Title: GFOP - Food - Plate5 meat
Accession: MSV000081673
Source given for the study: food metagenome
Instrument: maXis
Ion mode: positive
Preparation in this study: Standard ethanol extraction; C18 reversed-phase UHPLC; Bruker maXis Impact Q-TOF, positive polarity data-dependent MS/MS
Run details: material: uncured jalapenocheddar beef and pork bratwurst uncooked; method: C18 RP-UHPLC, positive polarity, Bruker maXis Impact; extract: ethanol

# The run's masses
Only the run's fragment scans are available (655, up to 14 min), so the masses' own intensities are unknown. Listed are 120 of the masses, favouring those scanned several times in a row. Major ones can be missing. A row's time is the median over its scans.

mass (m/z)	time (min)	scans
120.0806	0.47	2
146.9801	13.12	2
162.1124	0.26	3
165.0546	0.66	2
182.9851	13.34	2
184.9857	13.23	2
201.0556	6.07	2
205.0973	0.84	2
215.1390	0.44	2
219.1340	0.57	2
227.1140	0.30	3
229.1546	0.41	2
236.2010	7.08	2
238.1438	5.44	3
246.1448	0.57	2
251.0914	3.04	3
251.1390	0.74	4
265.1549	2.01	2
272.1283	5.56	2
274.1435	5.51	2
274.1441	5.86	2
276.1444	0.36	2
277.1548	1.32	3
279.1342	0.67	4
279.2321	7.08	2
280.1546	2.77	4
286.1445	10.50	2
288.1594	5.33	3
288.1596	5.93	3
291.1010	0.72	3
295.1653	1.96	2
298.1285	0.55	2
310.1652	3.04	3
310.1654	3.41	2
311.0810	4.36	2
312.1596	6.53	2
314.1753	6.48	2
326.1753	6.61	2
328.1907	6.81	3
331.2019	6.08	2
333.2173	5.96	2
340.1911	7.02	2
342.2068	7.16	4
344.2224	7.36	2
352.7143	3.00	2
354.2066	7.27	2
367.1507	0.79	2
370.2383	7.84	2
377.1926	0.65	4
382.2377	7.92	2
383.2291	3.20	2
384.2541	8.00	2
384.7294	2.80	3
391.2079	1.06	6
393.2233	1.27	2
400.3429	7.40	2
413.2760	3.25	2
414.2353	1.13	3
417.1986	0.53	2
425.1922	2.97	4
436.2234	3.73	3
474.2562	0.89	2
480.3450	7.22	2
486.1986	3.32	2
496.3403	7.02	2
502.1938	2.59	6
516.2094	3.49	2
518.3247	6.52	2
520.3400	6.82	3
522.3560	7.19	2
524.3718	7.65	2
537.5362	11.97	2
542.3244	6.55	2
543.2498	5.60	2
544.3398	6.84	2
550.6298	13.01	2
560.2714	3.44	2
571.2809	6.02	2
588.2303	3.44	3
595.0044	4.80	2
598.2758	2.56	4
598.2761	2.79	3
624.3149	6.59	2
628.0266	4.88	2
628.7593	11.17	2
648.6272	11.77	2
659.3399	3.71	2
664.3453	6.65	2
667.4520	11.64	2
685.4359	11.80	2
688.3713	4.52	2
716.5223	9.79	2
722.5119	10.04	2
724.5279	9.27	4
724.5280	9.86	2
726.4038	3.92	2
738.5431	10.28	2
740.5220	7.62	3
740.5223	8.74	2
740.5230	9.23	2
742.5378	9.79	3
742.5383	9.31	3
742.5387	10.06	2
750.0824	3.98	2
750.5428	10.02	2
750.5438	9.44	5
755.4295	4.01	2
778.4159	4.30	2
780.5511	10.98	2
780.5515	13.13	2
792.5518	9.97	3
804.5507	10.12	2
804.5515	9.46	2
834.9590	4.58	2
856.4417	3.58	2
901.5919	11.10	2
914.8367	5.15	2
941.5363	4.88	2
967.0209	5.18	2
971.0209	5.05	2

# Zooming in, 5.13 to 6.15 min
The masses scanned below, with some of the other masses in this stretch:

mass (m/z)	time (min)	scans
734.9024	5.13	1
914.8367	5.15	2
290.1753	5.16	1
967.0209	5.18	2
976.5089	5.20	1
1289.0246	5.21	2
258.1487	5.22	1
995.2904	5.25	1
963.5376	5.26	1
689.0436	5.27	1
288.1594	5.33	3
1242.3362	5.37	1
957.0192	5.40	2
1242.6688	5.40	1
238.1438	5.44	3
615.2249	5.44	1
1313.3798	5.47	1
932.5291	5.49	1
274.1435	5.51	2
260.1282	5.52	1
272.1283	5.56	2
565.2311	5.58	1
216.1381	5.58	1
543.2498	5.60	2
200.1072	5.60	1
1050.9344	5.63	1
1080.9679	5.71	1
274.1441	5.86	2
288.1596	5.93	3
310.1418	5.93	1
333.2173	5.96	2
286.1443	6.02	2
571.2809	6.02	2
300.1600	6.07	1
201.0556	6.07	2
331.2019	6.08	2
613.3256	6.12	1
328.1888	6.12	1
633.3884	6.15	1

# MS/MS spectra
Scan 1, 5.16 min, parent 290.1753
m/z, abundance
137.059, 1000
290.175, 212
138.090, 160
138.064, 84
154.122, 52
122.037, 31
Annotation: Tentative formulas, best first: C17H24NO3+ 0.71. If right, neutral C17H23NO3, [M+H]+.

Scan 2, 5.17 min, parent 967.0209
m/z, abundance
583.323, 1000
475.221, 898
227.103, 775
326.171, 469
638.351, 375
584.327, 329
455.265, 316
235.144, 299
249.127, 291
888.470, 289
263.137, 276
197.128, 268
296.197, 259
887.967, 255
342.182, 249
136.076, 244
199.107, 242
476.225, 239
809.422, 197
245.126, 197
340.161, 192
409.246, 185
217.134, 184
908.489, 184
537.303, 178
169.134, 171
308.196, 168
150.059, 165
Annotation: Fragments with one fitting formula: 136.076 C8H10NO+.

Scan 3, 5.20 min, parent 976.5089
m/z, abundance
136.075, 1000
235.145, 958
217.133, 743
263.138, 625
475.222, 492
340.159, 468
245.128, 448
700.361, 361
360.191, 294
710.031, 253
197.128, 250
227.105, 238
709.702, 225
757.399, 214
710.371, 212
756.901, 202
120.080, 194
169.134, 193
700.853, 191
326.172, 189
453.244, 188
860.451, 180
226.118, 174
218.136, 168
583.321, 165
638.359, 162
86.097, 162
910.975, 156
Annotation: Fragments with one fitting formula: 136.075 C8H10NO+, 86.097 C5H12N+.

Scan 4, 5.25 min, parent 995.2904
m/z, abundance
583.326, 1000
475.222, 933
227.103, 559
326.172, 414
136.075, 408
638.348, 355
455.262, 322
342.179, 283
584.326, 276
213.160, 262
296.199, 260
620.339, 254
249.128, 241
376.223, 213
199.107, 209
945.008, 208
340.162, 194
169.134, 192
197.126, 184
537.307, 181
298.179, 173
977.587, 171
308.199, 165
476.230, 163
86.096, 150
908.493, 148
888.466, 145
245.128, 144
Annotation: Fragments with one fitting formula: 169.134 C9H17N2O+, 86.096 C5H12N+.

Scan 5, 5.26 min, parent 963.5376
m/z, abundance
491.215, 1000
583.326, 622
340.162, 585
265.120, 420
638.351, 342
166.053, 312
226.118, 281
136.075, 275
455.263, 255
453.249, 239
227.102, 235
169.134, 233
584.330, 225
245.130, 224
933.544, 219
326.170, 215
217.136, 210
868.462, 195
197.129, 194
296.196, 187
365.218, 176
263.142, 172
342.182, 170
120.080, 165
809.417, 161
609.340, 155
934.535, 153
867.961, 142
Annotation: Fragments with one fitting formula: 136.075 C8H10NO+.

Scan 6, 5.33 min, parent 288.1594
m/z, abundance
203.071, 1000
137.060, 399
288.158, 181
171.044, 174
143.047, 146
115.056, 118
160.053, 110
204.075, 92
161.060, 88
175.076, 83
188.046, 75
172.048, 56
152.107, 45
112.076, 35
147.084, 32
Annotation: The ion is C17H22NO3+. Likely class: Phenols.

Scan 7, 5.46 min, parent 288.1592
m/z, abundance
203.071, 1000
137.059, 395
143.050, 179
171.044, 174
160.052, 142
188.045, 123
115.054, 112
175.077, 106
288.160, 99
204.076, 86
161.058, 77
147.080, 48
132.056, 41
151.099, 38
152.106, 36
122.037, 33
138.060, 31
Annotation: The ion is C17H22NO3+. Likely class: Phenols.

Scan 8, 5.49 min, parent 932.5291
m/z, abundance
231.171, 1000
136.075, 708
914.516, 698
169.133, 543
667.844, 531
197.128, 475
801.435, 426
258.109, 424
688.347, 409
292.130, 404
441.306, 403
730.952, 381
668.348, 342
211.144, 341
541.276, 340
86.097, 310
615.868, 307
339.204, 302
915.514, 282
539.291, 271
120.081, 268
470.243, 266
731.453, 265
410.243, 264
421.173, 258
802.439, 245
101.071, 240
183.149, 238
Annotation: Mass differences fit H2O to 914.516. Fragments with one fitting formula: 136.075 C8H10NO+, 120.081 C8H10N+, 101.071 C4H9N2O+, 86.097 C5H12N+.

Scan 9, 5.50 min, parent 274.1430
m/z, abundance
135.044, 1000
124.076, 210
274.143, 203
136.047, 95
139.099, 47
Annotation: Likely Piperamide-C5:1, O=C(C=CCCc1ccc2c(c1)OCO2)N1CCCC1 (C16H19NO3, [M+H]+). Likely class: Benzodioxoles.
Possible structures for C16H19NO3 [M+H]+ (probability):
  Piperamide-C5:1, O=C(C=CCCc1ccc2c(c1)OCO2)N1CCCC1: 0.71
  none of these: 0.29

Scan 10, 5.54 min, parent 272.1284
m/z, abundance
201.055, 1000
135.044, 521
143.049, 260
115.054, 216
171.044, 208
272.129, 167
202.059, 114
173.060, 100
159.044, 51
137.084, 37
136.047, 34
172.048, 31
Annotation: C16H17NO3, seen as [M+H]+. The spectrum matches Piperyline, O=C(C=CC=Cc1ccc2c(c1)OCO2)N1CCCC1 (MSI level 2). No standard was run, so an isomer is possible.

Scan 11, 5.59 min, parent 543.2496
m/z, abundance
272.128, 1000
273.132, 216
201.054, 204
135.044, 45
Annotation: Comes out with scan 10, and the two masses fit one molecule, C16H17NO3, as [M+H]+ there and [2M+H]+ here. That would make the ion C32H35N2O6+.

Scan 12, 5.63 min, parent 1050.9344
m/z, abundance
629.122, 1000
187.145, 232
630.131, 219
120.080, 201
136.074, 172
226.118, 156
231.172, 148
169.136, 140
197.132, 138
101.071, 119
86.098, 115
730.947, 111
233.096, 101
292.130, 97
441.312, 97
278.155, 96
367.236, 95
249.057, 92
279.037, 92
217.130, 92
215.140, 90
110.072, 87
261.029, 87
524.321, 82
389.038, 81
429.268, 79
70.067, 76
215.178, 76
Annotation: Fragments with one fitting formula: 120.080 C8H10N+, 101.071 C4H9N2O+.

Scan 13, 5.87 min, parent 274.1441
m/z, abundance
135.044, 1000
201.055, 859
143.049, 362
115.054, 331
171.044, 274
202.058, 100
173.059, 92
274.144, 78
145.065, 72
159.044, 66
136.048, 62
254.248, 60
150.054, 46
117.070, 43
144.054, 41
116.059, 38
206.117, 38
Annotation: Neutral formula C16H19NO3 ([M+H]+); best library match Piperlonguminine, SMILES CC(C)CNC(=O)C=CC=Cc1ccc2c(c1)OCO2. Stereochemistry is not determined.

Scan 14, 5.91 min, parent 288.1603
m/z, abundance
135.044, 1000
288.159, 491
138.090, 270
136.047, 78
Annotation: Putatively Piperanine (C17H21NO3, [M+H]+): O=C(C=CCCc1ccc2c(c1)OCO2)N1CCCCC1 Regioisomers cannot be ruled out by MS2. (Organoheterocyclic compounds > Benzodioxoles)

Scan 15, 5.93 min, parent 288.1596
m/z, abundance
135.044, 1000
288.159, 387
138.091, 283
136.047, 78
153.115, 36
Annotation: [M+H]+ of Piperanine (C17H21NO3); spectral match. C1CCN(C(=O)C=CCCc2ccc3c(c2)OCO3)CC1

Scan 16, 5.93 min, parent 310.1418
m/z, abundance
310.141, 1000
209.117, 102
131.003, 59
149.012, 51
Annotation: Appears at about the same time as scan 14, and together they fit one molecule, C17H21NO3, as [M+H]+ there and [M+Na]+ here. Likely Piperanine, O=C(C=CCCc1ccc2c(c1)OCO2)N1CCCCC1 (C17H21NO3, [M+Na]+). This ion alone may not settle the call.

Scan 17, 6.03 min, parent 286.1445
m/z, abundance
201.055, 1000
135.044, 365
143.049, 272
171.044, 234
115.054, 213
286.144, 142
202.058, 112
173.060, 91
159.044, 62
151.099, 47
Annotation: Neutral formula C17H19NO3 ([M+H]+); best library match Piperine, SMILES c1(C=CC=CC(=O)N2CCCCC2)ccc2c(c1)OCO2. Stereochemistry is not determined. Class: Alkaloids and derivatives.

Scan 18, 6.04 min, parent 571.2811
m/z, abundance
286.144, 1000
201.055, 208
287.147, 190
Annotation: Appears at about the same time as scan 17, and the two masses fit one molecule, C17H19NO3, as [M+H]+ there and [2M+H]+ here. That would make the ion C34H39N2O6+.

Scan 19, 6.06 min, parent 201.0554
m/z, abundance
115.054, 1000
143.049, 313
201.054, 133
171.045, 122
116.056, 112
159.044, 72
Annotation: The ion is C12H9O3+. Likely class: Benzodioxoles.

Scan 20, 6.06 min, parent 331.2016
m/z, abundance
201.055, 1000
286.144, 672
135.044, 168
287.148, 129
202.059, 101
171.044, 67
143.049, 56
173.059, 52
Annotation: Likely formula C19H26N2O3 ([M+H]+, ion C19H27N2O3+). Likely class: Benzodioxoles.

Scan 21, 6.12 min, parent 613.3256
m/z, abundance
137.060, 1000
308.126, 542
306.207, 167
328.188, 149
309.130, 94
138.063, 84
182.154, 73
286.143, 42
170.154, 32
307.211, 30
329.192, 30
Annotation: Tentative formulas, best first: C35H46N2NaO6+ 0.14.

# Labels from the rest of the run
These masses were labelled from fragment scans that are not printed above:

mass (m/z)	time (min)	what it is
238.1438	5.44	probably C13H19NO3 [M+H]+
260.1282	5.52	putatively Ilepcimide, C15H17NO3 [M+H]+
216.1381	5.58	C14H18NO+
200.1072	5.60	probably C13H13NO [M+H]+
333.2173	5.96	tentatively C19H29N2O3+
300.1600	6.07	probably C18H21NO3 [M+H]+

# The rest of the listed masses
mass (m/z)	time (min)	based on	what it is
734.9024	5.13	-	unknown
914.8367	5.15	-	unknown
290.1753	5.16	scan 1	unknown
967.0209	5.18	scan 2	unknown
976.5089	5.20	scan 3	unknown
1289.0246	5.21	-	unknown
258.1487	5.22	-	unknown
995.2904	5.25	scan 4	unknown
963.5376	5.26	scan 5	unknown
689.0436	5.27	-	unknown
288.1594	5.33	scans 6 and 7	C17H22NO3+
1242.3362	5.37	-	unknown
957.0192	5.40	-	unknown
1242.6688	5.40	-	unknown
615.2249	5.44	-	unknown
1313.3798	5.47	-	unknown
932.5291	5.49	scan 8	unknown
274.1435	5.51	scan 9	likely Piperamide-C5:1, C16H19NO3 [M+H]+
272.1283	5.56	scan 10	putatively Piperyline, C16H17NO3 [M+H]+
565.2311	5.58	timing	probably [2M+Na]+ of the molecule that gives 272.1283 (putatively Piperyline)
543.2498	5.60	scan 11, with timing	probably [2M+H]+ of the molecule that gives 272.1283 (putatively Piperyline)
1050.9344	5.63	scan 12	unknown
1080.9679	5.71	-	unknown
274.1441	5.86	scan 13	putatively Piperlonguminine, C16H19NO3 [M+H]+
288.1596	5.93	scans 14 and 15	putatively Piperanine, C17H21NO3 [M+H]+
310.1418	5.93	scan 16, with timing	probably [M+Na]+ of the molecule that gives 288.1596 (putatively Piperanine)
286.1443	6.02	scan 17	putatively Piperine, C17H19NO3 [M+H]+
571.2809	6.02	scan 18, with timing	probably [2M+H]+ of the molecule that gives 286.1443 (putatively Piperine)
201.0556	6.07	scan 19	C12H9O3+
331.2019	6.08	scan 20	probably C19H26N2O3 [M+H]+
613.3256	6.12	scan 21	unknown
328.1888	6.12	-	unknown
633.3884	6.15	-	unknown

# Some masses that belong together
- At 5.56 min, 3 masses probably come from one molecule, putatively Piperyline (C16H17NO3): 272.1283 [M+H]+, 543.2498 [2M+H]+ and 565.2311 [2M+Na]+.
- At 5.93 min, 2 masses probably come from one molecule, putatively Piperanine (C17H21NO3): 288.1596 [M+H]+ and 310.1418 [M+Na]+.
- At 6.02 min, 2 masses probably come from one molecule, putatively Piperine (C17H19NO3): 286.1443 [M+H]+ and 571.2809 [2M+H]+.